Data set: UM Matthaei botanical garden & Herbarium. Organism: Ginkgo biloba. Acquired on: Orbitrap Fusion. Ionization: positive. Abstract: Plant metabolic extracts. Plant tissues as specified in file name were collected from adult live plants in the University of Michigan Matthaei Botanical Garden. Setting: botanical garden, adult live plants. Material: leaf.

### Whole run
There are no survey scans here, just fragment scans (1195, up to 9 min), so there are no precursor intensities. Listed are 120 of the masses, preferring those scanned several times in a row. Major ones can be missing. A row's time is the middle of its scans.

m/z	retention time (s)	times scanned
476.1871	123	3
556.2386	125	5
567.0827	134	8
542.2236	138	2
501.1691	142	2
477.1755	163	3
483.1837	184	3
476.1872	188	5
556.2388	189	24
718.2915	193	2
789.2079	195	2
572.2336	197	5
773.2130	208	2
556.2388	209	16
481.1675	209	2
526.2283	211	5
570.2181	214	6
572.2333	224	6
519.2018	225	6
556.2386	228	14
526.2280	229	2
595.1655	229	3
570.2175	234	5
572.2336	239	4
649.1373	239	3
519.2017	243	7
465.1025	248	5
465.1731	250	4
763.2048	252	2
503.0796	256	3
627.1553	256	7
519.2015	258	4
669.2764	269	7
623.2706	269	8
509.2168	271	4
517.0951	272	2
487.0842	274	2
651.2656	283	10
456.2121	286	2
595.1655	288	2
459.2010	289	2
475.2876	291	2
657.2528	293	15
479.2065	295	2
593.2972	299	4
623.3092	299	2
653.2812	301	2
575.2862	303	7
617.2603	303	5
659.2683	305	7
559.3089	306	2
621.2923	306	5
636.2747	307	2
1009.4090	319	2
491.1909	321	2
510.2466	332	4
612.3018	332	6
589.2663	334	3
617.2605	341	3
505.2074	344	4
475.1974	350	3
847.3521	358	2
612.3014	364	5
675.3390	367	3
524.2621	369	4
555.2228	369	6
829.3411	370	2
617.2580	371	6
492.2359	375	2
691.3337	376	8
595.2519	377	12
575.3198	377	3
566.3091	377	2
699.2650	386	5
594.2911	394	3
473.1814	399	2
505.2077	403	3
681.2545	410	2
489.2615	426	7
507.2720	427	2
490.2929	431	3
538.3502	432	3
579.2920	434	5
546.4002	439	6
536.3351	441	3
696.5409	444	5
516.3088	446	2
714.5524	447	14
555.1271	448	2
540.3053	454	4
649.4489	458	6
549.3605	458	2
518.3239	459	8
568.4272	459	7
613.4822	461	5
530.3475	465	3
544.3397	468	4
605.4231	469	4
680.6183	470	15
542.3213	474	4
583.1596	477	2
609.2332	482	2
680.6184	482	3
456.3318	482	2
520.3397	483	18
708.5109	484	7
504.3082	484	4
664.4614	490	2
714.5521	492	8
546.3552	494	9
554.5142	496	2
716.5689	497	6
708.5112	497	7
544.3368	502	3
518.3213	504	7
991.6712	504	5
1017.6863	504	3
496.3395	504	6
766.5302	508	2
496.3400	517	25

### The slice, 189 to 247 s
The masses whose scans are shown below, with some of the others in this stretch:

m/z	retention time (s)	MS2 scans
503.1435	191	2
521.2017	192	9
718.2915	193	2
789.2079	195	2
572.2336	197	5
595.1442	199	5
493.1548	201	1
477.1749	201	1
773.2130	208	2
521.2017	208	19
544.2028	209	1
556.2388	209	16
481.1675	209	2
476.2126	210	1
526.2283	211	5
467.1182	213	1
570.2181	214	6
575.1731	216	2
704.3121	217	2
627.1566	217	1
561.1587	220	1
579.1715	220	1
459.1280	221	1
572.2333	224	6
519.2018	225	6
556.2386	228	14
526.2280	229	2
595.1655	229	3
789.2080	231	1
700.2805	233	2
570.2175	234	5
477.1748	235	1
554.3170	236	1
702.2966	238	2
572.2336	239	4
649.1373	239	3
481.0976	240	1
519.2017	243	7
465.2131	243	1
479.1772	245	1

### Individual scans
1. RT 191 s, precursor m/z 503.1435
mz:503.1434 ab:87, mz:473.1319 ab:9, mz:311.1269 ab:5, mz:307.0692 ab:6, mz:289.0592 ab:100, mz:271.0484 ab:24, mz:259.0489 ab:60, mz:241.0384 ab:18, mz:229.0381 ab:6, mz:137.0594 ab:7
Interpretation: Best formula C20H19FN8O7 as [M+H]+; not identified further.
Assigned peaks:
503.1434 = C20H20FN8O7+ precursor
311.1269 = C12H16FN6O3+
259.0489 = C9H4FN8O+

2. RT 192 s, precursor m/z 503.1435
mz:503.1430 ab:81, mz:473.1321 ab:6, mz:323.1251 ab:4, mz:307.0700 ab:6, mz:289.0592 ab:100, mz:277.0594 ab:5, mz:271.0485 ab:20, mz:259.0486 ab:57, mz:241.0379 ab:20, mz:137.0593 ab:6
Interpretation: Formula C20H19FN8O7 ([M+H]+), rings plus double bonds: 15. No structure assigned.
Assigned peaks:
503.1430 = C20H20FN8O7+ precursor
473.1321 = C19H18FN8O6+ (CH2O lost)

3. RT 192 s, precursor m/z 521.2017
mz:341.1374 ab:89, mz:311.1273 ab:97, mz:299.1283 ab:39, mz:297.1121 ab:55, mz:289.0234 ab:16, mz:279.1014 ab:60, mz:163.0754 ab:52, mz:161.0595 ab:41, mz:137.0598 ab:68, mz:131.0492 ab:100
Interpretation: Ion formula C26H33O11+; adduct and structure open. Confidence 1.00.
Assigned peaks:
311.1273 = C19H19O4+
299.1283 = C18H19O4+
297.1121 = C18H17O4+
279.1014 = C18H15O3+
163.0754 = C10H11O2+
161.0595 = C10H9O2+
137.0598 = C8H9O2+
131.0492 = C9H7O+

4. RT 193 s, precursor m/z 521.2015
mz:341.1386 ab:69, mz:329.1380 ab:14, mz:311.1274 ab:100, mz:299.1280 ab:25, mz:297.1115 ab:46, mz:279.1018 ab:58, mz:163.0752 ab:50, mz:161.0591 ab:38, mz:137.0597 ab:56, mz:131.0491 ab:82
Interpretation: Ion formula C26H33O11+; adduct and structure open. Confidence 1.00.
Assigned peaks:
341.1386 = C20H21O5+
329.1380 = C19H21O5+
311.1274 = C19H19O4+
299.1280 = C18H19O4+
279.1018 = C18H15O3+
163.0752 = C10H11O2+
161.0591 = C10H9O2+
137.0597 = C8H9O2+
131.0491 = C9H7O+

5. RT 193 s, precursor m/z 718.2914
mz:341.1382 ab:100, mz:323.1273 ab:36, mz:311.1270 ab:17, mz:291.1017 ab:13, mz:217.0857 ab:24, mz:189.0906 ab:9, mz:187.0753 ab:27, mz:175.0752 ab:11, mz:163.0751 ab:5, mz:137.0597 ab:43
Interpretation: C32H48NO17+; most likely C32H44O17 as [M+NH4]+. No structure assigned. Confidence 0.99. Likely class: Lignan glycosides.
Assigned peaks:
341.1382 = C20H21O5+
323.1273 = C20H19O4+
291.1017 = C19H15O3+
217.0857 = C13H13O3+
189.0906 = C12H13O2+
187.0753 = C12H11O2+
175.0752 = C11H11O2+
163.0751 = C10H11O2+
137.0597 = C8H9O2+

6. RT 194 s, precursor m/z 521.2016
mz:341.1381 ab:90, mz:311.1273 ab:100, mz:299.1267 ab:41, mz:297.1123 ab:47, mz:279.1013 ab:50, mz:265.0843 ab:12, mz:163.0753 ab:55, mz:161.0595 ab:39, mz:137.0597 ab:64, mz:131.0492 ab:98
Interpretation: Ion formula C26H33O11+; adduct and structure open. Confidence 1.00.
Assigned peaks:
341.1381 = C20H21O5+
311.1273 = C19H19O4+
297.1123 = C18H17O4+
279.1013 = C18H15O3+
163.0753 = C10H11O2+
161.0595 = C10H9O2+
137.0597 = C8H9O2+
131.0492 = C9H7O+

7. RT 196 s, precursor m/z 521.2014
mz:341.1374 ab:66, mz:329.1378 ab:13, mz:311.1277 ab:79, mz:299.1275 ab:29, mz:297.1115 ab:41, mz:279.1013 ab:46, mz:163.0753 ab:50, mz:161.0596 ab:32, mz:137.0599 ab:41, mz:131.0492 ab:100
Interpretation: Ion formula C26H33O11+; adduct and structure open. Confidence 1.00.
Assigned peaks:
311.1277 = C19H19O4+
299.1275 = C18H19O4+
279.1013 = C18H15O3+
163.0753 = C10H11O2+
161.0596 = C10H9O2+
137.0599 = C8H9O2+
131.0492 = C9H7O+

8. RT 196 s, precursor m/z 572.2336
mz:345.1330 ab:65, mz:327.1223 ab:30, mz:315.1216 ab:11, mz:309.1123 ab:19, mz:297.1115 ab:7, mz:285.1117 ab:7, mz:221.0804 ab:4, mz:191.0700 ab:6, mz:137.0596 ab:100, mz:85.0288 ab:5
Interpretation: C26H38NO13+; most likely C26H34O13 as [M+NH4]+. No structure assigned. Confidence 0.98.
Structure candidates for C26H34O13 [M+NH4]+, most likely first:
COc1cc(C2OCC(O)(Cc3ccc(OC4OC(CO)C(O)C(O)C4O)c(OC)c3)C2(O)CO)ccc1O (6%)
COc1cc(CC2(O)COC(c3ccc(OC4OC(CO)C(O)C(O)C4O)c(OC)c3)C2(O)CO)ccc1O (4%)
not listed (90%)
Assigned peaks:
345.1330 = C19H21O6+
309.1123 = C19H17O4+
285.1117 = C17H17O4+
191.0700 = C11H11O3+
137.0596 = C8H9O2+
85.0288 = C4H5O2+

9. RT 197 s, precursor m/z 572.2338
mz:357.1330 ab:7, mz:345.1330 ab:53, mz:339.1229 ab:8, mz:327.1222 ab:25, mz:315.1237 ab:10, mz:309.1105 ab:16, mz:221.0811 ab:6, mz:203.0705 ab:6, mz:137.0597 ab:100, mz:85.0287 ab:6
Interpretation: C26H38NO13+; most likely C26H34O13 as [M+NH4]+. No structure assigned. Confidence 0.98.
Structure candidates for C26H34O13 [M+NH4]+, most likely first:
COc1cc(C2OCC(O)(Cc3ccc(OC4OC(CO)C(O)C(O)C4O)c(OC)c3)C2(O)CO)ccc1O (6%)
COc1cc(CC2(O)COC(c3ccc(OC4OC(CO)C(O)C(O)C4O)c(OC)c3)C2(O)CO)ccc1O (4%)
not listed (90%)
Assigned peaks:
345.1330 = C19H21O6+
315.1237 = C18H19O5+
221.0811 = C12H13O4+
203.0705 = C12H11O3+
137.0597 = C8H9O2+
85.0287 = C4H5O2+

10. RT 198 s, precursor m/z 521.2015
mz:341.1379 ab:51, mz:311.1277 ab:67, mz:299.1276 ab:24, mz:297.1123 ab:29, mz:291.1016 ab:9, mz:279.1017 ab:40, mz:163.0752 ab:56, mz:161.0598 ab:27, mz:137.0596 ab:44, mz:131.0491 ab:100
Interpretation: Ion formula C26H33O11+; adduct and structure open. Confidence 1.00.
Assigned peaks:
341.1379 = C20H21O5+
311.1277 = C19H19O4+
299.1276 = C18H19O4+
297.1123 = C18H17O4+
279.1017 = C18H15O3+
163.0752 = C10H11O2+
161.0598 = C10H9O2+
137.0596 = C8H9O2+
131.0491 = C9H7O+

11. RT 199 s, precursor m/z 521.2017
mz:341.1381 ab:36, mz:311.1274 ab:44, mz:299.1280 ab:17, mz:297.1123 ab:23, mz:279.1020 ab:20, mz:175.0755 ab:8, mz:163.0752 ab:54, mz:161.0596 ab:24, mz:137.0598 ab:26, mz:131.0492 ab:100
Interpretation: Ion formula C26H33O11+; adduct and structure open. Confidence 1.00.
Assigned peaks:
341.1381 = C20H21O5+
311.1274 = C19H19O4+
299.1280 = C18H19O4+
297.1123 = C18H17O4+
279.1020 = C18H15O3+
175.0755 = C11H11O2+
163.0752 = C10H11O2+
161.0596 = C10H9O2+
137.0598 = C8H9O2+
131.0492 = C9H7O+

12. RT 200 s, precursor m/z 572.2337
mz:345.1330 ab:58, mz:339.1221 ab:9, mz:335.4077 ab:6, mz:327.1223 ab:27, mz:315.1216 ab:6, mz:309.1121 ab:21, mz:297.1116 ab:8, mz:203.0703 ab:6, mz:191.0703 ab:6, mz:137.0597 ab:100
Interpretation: C26H38NO13+; most likely C26H34O13 as [M+NH4]+. No structure assigned. Confidence 0.97.
Structure candidates for C26H34O13 [M+NH4]+, most likely first:
COc1cc(C2OCC(O)(Cc3ccc(OC4OC(CO)C(O)C(O)C4O)c(OC)c3)C2(O)CO)ccc1O (6%)
COc1cc(CC2(O)COC(c3ccc(OC4OC(CO)C(O)C(O)C4O)c(OC)c3)C2(O)CO)ccc1O (4%)
not listed (90%)
Assigned peaks:
345.1330 = C19H21O6+
309.1121 = C19H17O4+
297.1116 = C18H17O4+
203.0703 = C12H11O3+
191.0703 = C11H11O3+
137.0597 = C8H9O2+

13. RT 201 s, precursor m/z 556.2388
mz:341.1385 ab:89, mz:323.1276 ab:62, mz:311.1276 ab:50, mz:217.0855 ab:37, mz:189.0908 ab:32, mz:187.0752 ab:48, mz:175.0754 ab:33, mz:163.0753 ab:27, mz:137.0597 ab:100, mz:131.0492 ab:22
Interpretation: [M+NH4]+ of C26H34O12: COc1cc(C(O)C2COC(c3ccc(OC4OC(CO)C(O)C(O)C4O)c(OC)c3)C2CO)ccc1O, or an isomer much like it. Confidence 0.94.
Structure candidates for C26H34O12 [M+NH4]+, most likely first:
olivil 4-O-glucopyranoside, COc1cc(CC2(O)COC(c3ccc(OC4OC(CO)C(O)C(O)C4O)c(OC)c3)C2CO)ccc1O (8%)
COc1cc(C(O)C2COC(c3ccc(OC4OC(CO)C(O)C(O)C4O)c(OC)c3)C2CO)ccc1O (8%)
Olivil 4'-O-glucoside, COc1cc(C2OCC(O)(Cc3ccc(OC4OC(CO)C(O)C(O)C4O)c(OC)c3)C2CO)ccc1O (6%)
COc1cc2c(cc1O)CC(O)(CO)C(CO)C2c1ccc(OC2OC(CO)C(O)C(O)C2O)c(OC)c1 (5%)
Tanegoside (Not validated), COc1cc(C2OCC(C(OC3OC(CO)C(O)C(O)C3O)c3ccc(O)c(OC)c3)C2CO)ccc1O (4%)
not listed (69%)
Assigned peaks:
217.0855 = C13H13O3+
189.0908 = C12H13O2+
187.0752 = C12H11O2+
175.0754 = C11H11O2+
163.0753 = C10H11O2+
137.0597 = C8H9O2+
131.0492 = C9H7O+

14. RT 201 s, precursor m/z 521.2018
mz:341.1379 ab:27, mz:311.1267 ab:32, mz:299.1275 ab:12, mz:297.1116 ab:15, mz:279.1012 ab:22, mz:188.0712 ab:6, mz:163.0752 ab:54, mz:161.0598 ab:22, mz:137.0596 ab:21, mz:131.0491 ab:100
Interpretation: Ion formula C26H33O11+; adduct and structure open. Confidence 1.00.
Assigned peaks:
341.1379 = C20H21O5+
299.1275 = C18H19O4+
297.1116 = C18H17O4+
279.1012 = C18H15O3+
163.0752 = C10H11O2+
161.0598 = C10H9O2+
137.0596 = C8H9O2+
131.0491 = C9H7O+

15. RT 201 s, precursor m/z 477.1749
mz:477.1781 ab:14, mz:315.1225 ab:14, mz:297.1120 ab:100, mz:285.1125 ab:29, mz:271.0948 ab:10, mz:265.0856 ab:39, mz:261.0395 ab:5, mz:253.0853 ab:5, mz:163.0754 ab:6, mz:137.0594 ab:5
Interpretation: Ion formula C24H29O10+; adduct and structure open. Confidence 0.96.
Assigned peaks:
477.1781 = C24H29O10+ precursor
315.1225 = C18H19O5+
297.1120 = C18H17O4+
285.1125 = C17H17O4+
265.0856 = C17H13O3+
261.0395 = C13H9O6+
163.0754 = C10H11O2+
137.0594 = C8H9O2+

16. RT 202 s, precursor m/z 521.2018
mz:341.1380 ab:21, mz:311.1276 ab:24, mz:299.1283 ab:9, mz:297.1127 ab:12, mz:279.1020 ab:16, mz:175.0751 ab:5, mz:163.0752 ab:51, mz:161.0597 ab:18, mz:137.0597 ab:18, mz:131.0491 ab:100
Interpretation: Ion formula C26H33O11+; adduct and structure open. Confidence 1.00.
Assigned peaks:
341.1380 = C20H21O5+
311.1276 = C19H19O4+
299.1283 = C18H19O4+
297.1127 = C18H17O4+
279.1020 = C18H15O3+
175.0751 = C11H11O2+
163.0752 = C10H11O2+
161.0597 = C10H9O2+
137.0597 = C8H9O2+
131.0491 = C9H7O+

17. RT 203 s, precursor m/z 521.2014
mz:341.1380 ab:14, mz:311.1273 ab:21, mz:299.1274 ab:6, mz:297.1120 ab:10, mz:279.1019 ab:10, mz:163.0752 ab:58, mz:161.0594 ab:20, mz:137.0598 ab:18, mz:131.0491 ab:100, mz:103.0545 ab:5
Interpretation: Ion formula C26H33O11+; adduct and structure open. Confidence 1.00.
Assigned peaks:
341.1380 = C20H21O5+
311.1273 = C19H19O4+
299.1274 = C18H19O4+
297.1120 = C18H17O4+
279.1019 = C18H15O3+
163.0752 = C10H11O2+
161.0594 = C10H9O2+
137.0598 = C8H9O2+
131.0491 = C9H7O+
103.0545 = C8H7+

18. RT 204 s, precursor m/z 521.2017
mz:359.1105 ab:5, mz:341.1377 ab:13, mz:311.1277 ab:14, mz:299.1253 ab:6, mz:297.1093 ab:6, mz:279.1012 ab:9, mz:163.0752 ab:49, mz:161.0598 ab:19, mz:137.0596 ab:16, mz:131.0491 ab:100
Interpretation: Ion formula C26H33O11+; adduct and structure open. Confidence 1.00.
Assigned peaks:
311.1277 = C19H19O4+
279.1012 = C18H15O3+
163.0752 = C10H11O2+
161.0598 = C10H9O2+
137.0596 = C8H9O2+
131.0491 = C9H7O+

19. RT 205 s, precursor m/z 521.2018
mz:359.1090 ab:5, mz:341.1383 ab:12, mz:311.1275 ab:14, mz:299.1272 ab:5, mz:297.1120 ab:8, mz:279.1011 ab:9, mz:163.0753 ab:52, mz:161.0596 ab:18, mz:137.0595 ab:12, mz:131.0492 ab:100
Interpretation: Ion formula C26H33O11+; adduct and structure open. Confidence 1.00.
Assigned peaks:
341.1383 = C20H21O5+
311.1275 = C19H19O4+
297.1120 = C18H17O4+
279.1011 = C18H15O3+
163.0753 = C10H11O2+
161.0596 = C10H9O2+
137.0595 = C8H9O2+
131.0492 = C9H7O+

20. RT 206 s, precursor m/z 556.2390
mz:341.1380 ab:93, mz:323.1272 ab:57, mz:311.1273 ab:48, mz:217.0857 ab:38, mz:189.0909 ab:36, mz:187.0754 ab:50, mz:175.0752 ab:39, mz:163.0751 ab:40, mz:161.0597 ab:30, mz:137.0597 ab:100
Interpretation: [M+NH4]+ of C26H34O12: COc1cc(C(O)C2COC(c3ccc(OC4OC(CO)C(O)C(O)C4O)c(OC)c3)C2CO)ccc1O, or an isomer much like it. Confidence 0.93. Likely class: Lignan glycosides.
Structure candidates for C26H34O12 [M+NH4]+, most likely first:
olivil 4-O-glucopyranoside, COc1cc(CC2(O)COC(c3ccc(OC4OC(CO)C(O)C(O)C4O)c(OC)c3)C2CO)ccc1O (8%)
COc1cc(C(O)C2COC(c3ccc(OC4OC(CO)C(O)C(O)C4O)c(OC)c3)C2CO)ccc1O (8%)
Olivil 4'-O-glucoside, COc1cc(C2OCC(O)(Cc3ccc(OC4OC(CO)C(O)C(O)C4O)c(OC)c3)C2CO)ccc1O (6%)
COc1cc2c(cc1O)CC(O)(CO)C(CO)C2c1ccc(OC2OC(CO)C(O)C(O)C2O)c(OC)c1 (5%)
Tanegoside (Not validated), COc1cc(C2OCC(C(OC3OC(CO)C(O)C(O)C3O)c3ccc(O)c(OC)c3)C2CO)ccc1O (4%)
not listed (69%)
Assigned peaks:
217.0857 = C13H13O3+
189.0909 = C12H13O2+
187.0754 = C12H11O2+
175.0752 = C11H11O2+
163.0751 = C10H11O2+
161.0597 = C10H9O2+
137.0597 = C8H9O2+

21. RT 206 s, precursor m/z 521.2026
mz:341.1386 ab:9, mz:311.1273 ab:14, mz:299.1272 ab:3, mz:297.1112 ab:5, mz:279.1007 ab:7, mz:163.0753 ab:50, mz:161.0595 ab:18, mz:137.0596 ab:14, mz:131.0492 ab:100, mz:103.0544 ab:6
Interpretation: Ion formula C26H33O11+; adduct and structure open. Confidence 1.00.
Assigned peaks:
341.1386 = C20H21O5+
311.1273 = C19H19O4+
163.0753 = C10H11O2+
161.0595 = C10H9O2+
137.0596 = C8H9O2+
131.0492 = C9H7O+
103.0544 = C8H7+

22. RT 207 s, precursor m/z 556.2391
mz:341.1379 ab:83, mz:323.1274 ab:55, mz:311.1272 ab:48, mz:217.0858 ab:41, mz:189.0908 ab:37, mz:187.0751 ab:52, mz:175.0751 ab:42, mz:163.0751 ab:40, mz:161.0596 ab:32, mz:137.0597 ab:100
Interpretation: [M+NH4]+ of C26H34O12: COc1cc(C(O)C2COC(c3ccc(OC4OC(CO)C(O)C(O)C4O)c(OC)c3)C2CO)ccc1O, or an isomer much like it. Confidence 0.93.
Structure candidates for C26H34O12 [M+NH4]+, most likely first:
olivil 4-O-glucopyranoside, COc1cc(CC2(O)COC(c3ccc(OC4OC(CO)C(O)C(O)C4O)c(OC)c3)C2CO)ccc1O (8%)
COc1cc(C(O)C2COC(c3ccc(OC4OC(CO)C(O)C(O)C4O)c(OC)c3)C2CO)ccc1O (8%)
Olivil 4'-O-glucoside, COc1cc(C2OCC(O)(Cc3ccc(OC4OC(CO)C(O)C(O)C4O)c(OC)c3)C2CO)ccc1O (6%)
COc1cc2c(cc1O)CC(O)(CO)C(CO)C2c1ccc(OC2OC(CO)C(O)C(O)C2O)c(OC)c1 (5%)
Tanegoside (Not validated), COc1cc(C2OCC(C(OC3OC(CO)C(O)C(O)C3O)c3ccc(O)c(OC)c3)C2CO)ccc1O (4%)
not listed (69%)
Assigned peaks:
217.0858 = C13H13O3+
189.0908 = C12H13O2+
187.0751 = C12H11O2+
175.0751 = C11H11O2+
163.0751 = C10H11O2+
161.0596 = C10H9O2+
137.0597 = C8H9O2+

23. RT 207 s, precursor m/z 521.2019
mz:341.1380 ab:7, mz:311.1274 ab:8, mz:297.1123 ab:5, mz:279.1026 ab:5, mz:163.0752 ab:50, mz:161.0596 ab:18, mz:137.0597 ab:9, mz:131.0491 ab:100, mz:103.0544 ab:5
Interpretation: Ion formula C26H33O11+; adduct and structure open. Confidence 1.00.
Assigned peaks:
341.1380 = C20H21O5+
311.1274 = C19H19O4+
297.1123 = C18H17O4+
279.1026 = C18H15O3+
163.0752 = C10H11O2+
161.0596 = C10H9O2+
137.0597 = C8H9O2+
131.0491 = C9H7O+
103.0544 = C8H7+

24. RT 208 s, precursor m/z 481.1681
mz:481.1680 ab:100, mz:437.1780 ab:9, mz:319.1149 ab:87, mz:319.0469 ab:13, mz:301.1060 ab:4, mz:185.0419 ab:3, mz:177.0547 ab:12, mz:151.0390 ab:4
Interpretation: C21H30NaO11+; most likely C21H30O11 as [M+Na]+. No structure assigned. Another ion of the same compound would help confirm this. Confidence 0.92.
Assigned peaks:
481.1680 = C21H30NaO11+ precursor
437.1780 = C20H30NaO9+ (CO2 lost)
319.1149 = C15H20NaO6+
301.1060 = C15H18NaO5+
177.0547 = C10H9O3+
151.0390 = C8H7O3+

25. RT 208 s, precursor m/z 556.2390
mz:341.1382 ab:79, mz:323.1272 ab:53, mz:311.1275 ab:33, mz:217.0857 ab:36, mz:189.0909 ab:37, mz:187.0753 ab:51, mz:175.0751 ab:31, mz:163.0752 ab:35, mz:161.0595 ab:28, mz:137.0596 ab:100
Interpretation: [M+NH4]+ of C26H34O12: COc1cc(C(O)C2COC(c3ccc(OC4OC(CO)C(O)C(O)C4O)c(OC)c3)C2CO)ccc1O, or an isomer much like it. Confidence 0.93.
Structure candidates for C26H34O12 [M+NH4]+, most likely first:
olivil 4-O-glucopyranoside, COc1cc(CC2(O)COC(c3ccc(OC4OC(CO)C(O)C(O)C4O)c(OC)c3)C2CO)ccc1O (8%)
COc1cc(C(O)C2COC(c3ccc(OC4OC(CO)C(O)C(O)C4O)c(OC)c3)C2CO)ccc1O (8%)
Olivil 4'-O-glucoside, COc1cc(C2OCC(O)(Cc3ccc(OC4OC(CO)C(O)C(O)C4O)c(OC)c3)C2CO)ccc1O (6%)
COc1cc2c(cc1O)CC(O)(CO)C(CO)C2c1ccc(OC2OC(CO)C(O)C(O)C2O)c(OC)c1 (5%)
Tanegoside (Not validated), COc1cc(C2OCC(C(OC3OC(CO)C(O)C(O)C3O)c3ccc(O)c(OC)c3)C2CO)ccc1O (4%)
not listed (69%)
Assigned peaks:
217.0857 = C13H13O3+
189.0909 = C12H13O2+
187.0753 = C12H11O2+
175.0751 = C11H11O2+
163.0752 = C10H11O2+
161.0595 = C10H9O2+
137.0596 = C8H9O2+

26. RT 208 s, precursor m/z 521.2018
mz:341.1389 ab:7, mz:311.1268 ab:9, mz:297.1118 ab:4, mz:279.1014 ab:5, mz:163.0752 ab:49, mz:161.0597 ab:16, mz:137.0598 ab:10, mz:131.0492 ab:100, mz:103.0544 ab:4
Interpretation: Ion formula C26H33O11+; adduct and structure open. Confidence 1.00.
Assigned peaks:
341.1389 = C20H21O5+
297.1118 = C18H17O4+
279.1014 = C18H15O3+
163.0752 = C10H11O2+
161.0597 = C10H9O2+
137.0598 = C8H9O2+
131.0492 = C9H7O+
103.0544 = C8H7+

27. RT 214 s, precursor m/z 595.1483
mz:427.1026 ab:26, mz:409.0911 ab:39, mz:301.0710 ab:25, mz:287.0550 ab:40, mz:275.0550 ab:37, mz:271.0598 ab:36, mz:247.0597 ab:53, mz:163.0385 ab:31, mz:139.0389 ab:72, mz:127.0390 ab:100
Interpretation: Low-mass fragments fit 139.0389 C7H7O3+, 127.0390 C6H7O3+. Formula: undetermined. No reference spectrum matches.

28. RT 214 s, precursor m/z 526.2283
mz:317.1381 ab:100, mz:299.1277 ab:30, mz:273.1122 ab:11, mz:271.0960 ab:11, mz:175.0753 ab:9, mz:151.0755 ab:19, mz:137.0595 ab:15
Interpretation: [M+NH4]+ of C25H32O11; a weak lead is 4,7'-Epoxy-3'-methoxy-4',5,9,9'-lignanetetrol 9'-glucoside, COc1cc(C2Oc3c(O)cc(CCCO)cc3C2COC2OC(CO)C(O)C(O)C2O)ccc1O or something close to it. Confidence 0.52.
Structure candidates for C25H32O11 [M+NH4]+, most likely first:
4,7'-Epoxy-3'-methoxy-4',5,9,9'-lignanetetrol 9'-glucoside, COc1cc(C2Oc3c(O)cc(CCCO)cc3C2COC2OC(CO)C(O)C(O)C2O)ccc1O (28%)
Massonianoside D, COc1cc(C2Oc3c(O)cc(CCCO)cc3C2CO)ccc1OC1OC(CO)C(O)C(O)C1O (4%)
not listed (68%)
Assigned peaks:
317.1381 = C18H21O5+
299.1277 = C18H19O4+
273.1122 = C16H17O4+
271.0960 = C16H15O4+
175.0753 = C11H11O2+
151.0755 = C9H11O2+
137.0595 = C8H9O2+

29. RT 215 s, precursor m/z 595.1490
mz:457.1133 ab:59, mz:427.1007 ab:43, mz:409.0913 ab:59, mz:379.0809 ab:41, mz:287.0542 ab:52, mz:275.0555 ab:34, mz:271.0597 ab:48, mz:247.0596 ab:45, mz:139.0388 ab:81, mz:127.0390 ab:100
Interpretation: Low-mass fragments fit 139.0388 C7H7O3+, 127.0390 C6H7O3+. Tentative formulas, best first: C28H27N4O9S+, score 0.09. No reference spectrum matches.

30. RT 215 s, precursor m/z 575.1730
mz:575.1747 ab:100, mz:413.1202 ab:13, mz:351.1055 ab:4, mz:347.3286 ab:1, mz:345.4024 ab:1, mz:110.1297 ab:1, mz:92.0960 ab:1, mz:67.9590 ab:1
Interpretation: Tentative composition C26H32NaO13+. Confidence 0.83.
Assigned peaks:
575.1747 = C26H32NaO13+ precursor
413.1202 = C20H22NaO8+
351.1055 = C15H20NaO8+

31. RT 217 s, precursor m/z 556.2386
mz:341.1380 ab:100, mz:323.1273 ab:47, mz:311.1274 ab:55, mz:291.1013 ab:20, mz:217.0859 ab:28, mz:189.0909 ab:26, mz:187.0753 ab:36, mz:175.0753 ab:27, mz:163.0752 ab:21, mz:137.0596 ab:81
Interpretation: Ion formula C26H38NO12+; adduct and structure open. Confidence 1.00.
Assigned peaks:
291.1013 = C19H15O3+
217.0859 = C13H13O3+
189.0909 = C12H13O2+
187.0753 = C12H11O2+
175.0753 = C11H11O2+
163.0752 = C10H11O2+
137.0596 = C8H9O2+

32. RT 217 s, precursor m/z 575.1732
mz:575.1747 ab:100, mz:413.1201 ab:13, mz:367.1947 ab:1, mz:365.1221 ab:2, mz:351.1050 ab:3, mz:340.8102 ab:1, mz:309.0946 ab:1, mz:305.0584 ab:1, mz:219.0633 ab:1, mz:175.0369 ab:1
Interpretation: C26H32NaO13+; most likely C26H32O13 as [M+Na]+. No structure assigned. Confidence 0.96.
Structure candidates for C26H32O13 [M+Na]+, most likely first:
COc1cc(C2OCC3(O)C(c4ccc(OC5OC(CO)C(O)C(O)C5O)c(OC)c4)OCC23O)ccc1O (11%)
not listed (89%)
Assigned peaks:
575.1747 = C26H32NaO13+ precursor
413.1201 = C20H22NaO8+
365.1221 = C16H22NaO8+
351.1050 = C15H20NaO8+
309.0946 = C13H18NaO7+
219.0633 = C10H12NaO4+
175.0369 = C8H8NaO3+

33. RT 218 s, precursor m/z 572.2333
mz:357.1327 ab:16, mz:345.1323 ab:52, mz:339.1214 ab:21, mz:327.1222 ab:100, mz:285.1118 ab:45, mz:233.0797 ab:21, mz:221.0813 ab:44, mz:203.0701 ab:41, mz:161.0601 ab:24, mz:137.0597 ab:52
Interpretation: C26H38NO13+; most likely C26H34O13 as [M+NH4]+. No structure assigned.

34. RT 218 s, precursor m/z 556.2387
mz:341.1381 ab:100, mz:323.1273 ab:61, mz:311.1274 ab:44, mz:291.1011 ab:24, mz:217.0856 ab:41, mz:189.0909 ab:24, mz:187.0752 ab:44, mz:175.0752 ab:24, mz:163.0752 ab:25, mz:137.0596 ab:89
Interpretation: Ion formula C26H38NO12+; adduct and structure open. Confidence 1.00.
Assigned peaks:
291.1011 = C19H15O3+
217.0856 = C13H13O3+
189.0909 = C12H13O2+
187.0752 = C12H11O2+
175.0752 = C11H11O2+
163.0752 = C10H11O2+
137.0596 = C8H9O2+

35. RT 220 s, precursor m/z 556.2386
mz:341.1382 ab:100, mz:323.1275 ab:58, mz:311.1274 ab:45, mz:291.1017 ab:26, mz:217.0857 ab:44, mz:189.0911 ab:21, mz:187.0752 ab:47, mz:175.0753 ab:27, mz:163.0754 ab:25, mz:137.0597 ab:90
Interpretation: Ion formula C26H38NO12+; adduct and structure open. Confidence 1.00. Likely class: Lignan glycosides.
Assigned peaks:
291.1017 = C19H15O3+
217.0857 = C13H13O3+
189.0911 = C12H13O2+
187.0752 = C12H11O2+
175.0753 = C11H11O2+
163.0754 = C10H11O2+
137.0597 = C8H9O2+

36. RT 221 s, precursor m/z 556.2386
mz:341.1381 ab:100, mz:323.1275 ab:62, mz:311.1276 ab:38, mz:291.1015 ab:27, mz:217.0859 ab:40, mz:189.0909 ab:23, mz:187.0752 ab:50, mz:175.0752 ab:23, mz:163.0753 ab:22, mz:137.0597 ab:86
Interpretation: Ion formula C26H38NO12+; adduct and structure open. Confidence 1.00. Likely class: Lignan glycosides.
Assigned peaks:
291.1015 = C19H15O3+
217.0859 = C13H13O3+
189.0909 = C12H13O2+
187.0752 = C12H11O2+
175.0752 = C11H11O2+
163.0753 = C10H11O2+
137.0597 = C8H9O2+

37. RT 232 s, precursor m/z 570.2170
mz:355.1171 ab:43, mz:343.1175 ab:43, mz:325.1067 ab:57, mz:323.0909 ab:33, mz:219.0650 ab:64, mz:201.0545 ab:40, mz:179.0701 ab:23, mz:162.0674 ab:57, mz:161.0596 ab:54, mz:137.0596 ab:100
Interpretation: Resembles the [M+NH4]+ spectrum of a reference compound (COc1ccc(C(OC2OC(CO)C(O)C(O)C2O)C(CO)Oc2ccc(C=CCO)cc2OC)cc1O, m/z 556.2389); the precursor differs by +O -H2. That gives C26H32O13 ([M+NH4]+). The link is tentative.
Assigned peaks:
343.1175 = C19H19O6+
219.0650 = C12H11O4+
201.0545 = C12H9O3+
179.0701 = C10H11O3+
162.0674 = C10H10O2+•
161.0596 = C10H9O2+
137.0596 = C8H9O2+

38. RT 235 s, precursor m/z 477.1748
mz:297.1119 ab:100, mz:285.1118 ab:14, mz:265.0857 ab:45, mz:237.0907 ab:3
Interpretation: Ion formula C24H29O10+; adduct and structure open. Confidence 0.96.
Assigned peaks:
297.1119 = C18H17O4+
285.1118 = C17H17O4+
265.0857 = C17H13O3+

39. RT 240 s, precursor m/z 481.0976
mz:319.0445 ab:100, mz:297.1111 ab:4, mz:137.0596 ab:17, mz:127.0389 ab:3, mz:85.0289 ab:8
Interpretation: Myricetin-3-O-galactoside, C21H20O13, [M+H]+, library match (level 2). SMILES O=c1c(OC2OC(CO)C(O)C(O)C2O)c(-c2cc(O)c(O)c(O)c2)oc2cc(O)cc(O)c12 Regioisomers cannot be ruled out by MS2.
Assigned peaks:
319.0445 = C15H11O8+
127.0389 = C6H7O3+
85.0289 = C4H5O2+

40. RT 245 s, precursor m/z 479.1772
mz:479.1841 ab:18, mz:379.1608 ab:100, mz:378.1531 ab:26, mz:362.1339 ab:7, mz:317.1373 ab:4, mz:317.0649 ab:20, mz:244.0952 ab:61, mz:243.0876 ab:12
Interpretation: Tentative composition C21H27N4O9+. Confidence 0.50.
Assigned peaks:
379.1608 = C17H23N4O6+
378.1531 = C17H22N4O6+•
317.0649 = C14H11N3O6+•

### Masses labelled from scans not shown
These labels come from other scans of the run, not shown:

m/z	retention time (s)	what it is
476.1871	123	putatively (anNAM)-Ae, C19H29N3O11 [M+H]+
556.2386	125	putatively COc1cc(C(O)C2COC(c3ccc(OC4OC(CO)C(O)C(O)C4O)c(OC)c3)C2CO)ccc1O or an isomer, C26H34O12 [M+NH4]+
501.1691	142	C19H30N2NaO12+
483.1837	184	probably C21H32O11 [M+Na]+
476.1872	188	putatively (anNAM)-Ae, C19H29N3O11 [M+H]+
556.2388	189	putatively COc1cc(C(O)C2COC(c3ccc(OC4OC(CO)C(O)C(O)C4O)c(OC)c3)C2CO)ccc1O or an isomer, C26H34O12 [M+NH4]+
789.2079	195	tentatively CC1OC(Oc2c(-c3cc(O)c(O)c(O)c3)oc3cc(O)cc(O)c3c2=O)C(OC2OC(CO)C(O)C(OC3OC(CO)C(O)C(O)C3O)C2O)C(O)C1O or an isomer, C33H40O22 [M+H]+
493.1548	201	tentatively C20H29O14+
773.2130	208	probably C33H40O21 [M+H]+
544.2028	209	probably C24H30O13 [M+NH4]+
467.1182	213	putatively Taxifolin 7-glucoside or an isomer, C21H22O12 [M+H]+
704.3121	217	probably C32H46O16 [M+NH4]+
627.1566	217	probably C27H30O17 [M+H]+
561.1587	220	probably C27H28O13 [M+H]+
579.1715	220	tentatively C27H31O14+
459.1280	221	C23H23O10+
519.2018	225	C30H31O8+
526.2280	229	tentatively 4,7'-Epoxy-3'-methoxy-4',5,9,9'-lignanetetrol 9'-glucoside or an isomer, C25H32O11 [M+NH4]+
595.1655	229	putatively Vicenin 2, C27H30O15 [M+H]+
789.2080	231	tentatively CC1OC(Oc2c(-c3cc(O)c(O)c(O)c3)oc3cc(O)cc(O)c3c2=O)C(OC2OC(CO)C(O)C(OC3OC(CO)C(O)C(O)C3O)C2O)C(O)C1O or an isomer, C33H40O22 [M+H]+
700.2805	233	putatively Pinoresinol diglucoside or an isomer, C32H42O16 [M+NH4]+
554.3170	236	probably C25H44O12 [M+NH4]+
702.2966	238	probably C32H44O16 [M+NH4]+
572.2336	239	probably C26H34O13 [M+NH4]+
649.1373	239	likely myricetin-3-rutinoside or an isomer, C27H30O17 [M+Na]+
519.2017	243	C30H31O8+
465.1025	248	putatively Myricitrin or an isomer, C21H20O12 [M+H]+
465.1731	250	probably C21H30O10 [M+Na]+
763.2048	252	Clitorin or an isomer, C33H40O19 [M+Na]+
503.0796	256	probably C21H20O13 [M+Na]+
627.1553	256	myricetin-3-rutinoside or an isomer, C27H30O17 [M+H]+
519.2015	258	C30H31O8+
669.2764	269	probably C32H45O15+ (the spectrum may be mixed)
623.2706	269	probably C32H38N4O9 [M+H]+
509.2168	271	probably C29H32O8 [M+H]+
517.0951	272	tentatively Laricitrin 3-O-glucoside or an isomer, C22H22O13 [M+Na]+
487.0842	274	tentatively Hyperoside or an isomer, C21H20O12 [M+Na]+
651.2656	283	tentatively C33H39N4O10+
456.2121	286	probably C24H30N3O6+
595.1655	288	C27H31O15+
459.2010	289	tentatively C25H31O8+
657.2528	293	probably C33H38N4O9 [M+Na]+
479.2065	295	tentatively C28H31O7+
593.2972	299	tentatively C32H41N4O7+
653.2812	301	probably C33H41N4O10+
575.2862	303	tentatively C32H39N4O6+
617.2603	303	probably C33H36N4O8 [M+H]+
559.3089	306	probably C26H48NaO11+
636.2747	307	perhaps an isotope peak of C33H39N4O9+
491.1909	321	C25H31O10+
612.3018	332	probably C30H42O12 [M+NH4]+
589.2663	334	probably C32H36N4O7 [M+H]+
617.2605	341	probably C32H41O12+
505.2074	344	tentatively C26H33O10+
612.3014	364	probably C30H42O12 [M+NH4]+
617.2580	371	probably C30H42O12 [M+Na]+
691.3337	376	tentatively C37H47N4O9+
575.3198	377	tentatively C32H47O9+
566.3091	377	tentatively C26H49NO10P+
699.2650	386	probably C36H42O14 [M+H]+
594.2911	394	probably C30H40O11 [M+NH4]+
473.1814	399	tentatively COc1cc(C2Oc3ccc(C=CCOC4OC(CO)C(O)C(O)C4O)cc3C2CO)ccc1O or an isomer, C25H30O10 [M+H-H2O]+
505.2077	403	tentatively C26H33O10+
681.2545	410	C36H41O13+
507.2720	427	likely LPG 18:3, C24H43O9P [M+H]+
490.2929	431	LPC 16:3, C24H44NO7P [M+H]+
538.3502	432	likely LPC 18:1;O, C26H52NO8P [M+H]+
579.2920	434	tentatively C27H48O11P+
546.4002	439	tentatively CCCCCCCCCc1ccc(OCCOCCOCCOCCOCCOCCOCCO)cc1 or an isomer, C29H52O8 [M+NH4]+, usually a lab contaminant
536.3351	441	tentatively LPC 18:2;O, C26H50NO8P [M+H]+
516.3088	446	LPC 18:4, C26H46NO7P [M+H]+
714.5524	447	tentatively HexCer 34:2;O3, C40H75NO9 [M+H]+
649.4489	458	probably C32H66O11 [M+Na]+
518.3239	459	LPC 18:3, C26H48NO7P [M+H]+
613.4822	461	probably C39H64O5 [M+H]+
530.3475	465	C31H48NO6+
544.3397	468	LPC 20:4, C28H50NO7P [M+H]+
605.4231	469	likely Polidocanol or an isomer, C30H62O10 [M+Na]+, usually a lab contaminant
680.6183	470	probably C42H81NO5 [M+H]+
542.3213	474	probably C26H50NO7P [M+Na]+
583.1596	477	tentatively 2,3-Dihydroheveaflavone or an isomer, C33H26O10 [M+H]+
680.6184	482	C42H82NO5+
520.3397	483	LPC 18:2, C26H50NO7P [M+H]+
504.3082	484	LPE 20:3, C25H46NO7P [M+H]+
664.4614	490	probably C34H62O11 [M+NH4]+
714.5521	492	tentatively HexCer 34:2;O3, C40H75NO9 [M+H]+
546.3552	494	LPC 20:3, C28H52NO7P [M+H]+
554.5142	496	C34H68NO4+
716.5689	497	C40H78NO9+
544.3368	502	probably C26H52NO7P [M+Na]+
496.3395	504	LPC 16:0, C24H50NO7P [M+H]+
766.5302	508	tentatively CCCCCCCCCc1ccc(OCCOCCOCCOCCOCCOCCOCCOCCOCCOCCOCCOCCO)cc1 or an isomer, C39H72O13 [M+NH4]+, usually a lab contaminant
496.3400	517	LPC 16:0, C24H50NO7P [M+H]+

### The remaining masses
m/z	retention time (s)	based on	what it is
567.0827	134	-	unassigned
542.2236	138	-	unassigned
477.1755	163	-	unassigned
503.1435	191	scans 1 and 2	probably C20H19FN8O7 [M+H]+
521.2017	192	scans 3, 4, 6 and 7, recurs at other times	C26H33O11+ (perhaps background, or a peak's tail)
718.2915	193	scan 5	probably C32H44O17 [M+NH4]+
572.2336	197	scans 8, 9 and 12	probably C26H34O13 [M+NH4]+
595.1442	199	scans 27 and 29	unassigned
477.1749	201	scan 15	C24H29O10+
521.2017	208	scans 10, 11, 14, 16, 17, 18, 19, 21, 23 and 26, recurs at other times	C26H33O11+ (perhaps background, or a peak's tail)
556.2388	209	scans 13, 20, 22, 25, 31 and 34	COc1cc(C(O)C2COC(c3ccc(OC4OC(CO)C(O)C(O)C4O)c(OC)c3)C2CO)ccc1O or an isomer, C26H34O12 [M+NH4]+
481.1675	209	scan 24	probably C21H30O11 [M+Na]+
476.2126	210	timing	probably [M+NH4]+ of the molecule that gives 481.1675 (C21H30O11)
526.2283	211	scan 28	tentatively 4,7'-Epoxy-3'-methoxy-4',5,9,9'-lignanetetrol 9'-glucoside or an isomer, C25H32O11 [M+NH4]+
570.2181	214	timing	probably [M+NH4]+ of the molecule that gives 575.1731 (C26H32O13)
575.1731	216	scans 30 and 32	probably C26H32O13 [M+Na]+
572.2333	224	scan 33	probably C26H34O13 [M+NH4]+
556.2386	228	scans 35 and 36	C26H38NO12+
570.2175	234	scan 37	probably C26H32O13 [M+NH4]+
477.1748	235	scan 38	C24H29O10+
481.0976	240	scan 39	putatively Myricetin-3-O-galactoside or an isomer, C21H20O13 [M+H]+
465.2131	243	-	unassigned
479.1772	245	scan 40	tentatively C21H27N4O9+
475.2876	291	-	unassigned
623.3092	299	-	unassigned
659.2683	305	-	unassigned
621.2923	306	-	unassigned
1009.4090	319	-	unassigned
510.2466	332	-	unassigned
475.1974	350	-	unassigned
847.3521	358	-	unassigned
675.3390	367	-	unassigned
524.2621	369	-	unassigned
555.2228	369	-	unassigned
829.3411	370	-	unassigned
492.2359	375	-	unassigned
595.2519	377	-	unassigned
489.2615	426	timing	probably [M+H-H2O]+ of the molecule that gives 507.2720 (likely LPG 18:3)
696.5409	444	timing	probably [M+H-H2O]+ of the molecule that gives 714.5524 (tentatively HexCer 34:2;O3)
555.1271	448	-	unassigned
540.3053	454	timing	probably [M+Na]+ of the molecule that gives 518.3239 (LPC 18:3)
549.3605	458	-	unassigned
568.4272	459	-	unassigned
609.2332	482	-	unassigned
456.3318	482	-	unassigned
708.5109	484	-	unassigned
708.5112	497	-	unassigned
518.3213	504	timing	probably [M+Na]+ of the molecule that gives 496.3395 (LPC 16:0)
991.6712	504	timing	probably [2M+H]+ of the molecule that gives 496.3395 (LPC 16:0)
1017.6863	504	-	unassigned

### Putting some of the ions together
- At 209 s, 2 masses probably come from one molecule, C21H30O11: 481.1675 [M+Na]+ and 476.2126 [M+NH4]+.
- At 216 s, 2 masses probably come from one molecule, C26H32O13: 575.1731 [M+Na]+ and 570.2181 [M+NH4]+.
- At 427 s, 2 masses probably come from one molecule, likely LPG 18:3 (C24H43O9P): 507.2720 [M+H]+ and 489.2615 [M+H-H2O]+.
- At 447 s, 2 masses probably come from one molecule, tentatively HexCer 34:2;O3 (C40H75NO9): 714.5524 [M+H]+ and 696.5409 [M+H-H2O]+.
- At 459 s, 2 masses probably come from one molecule, LPC 18:3 (C26H48NO7P): 518.3239 [M+H]+ and 540.3053 [M+Na]+.
- At 504 s, 3 masses probably come from one molecule, LPC 16:0 (C24H50NO7P): 496.3395 [M+H]+, 518.3213 [M+Na]+ and 991.6712 [2M+H]+.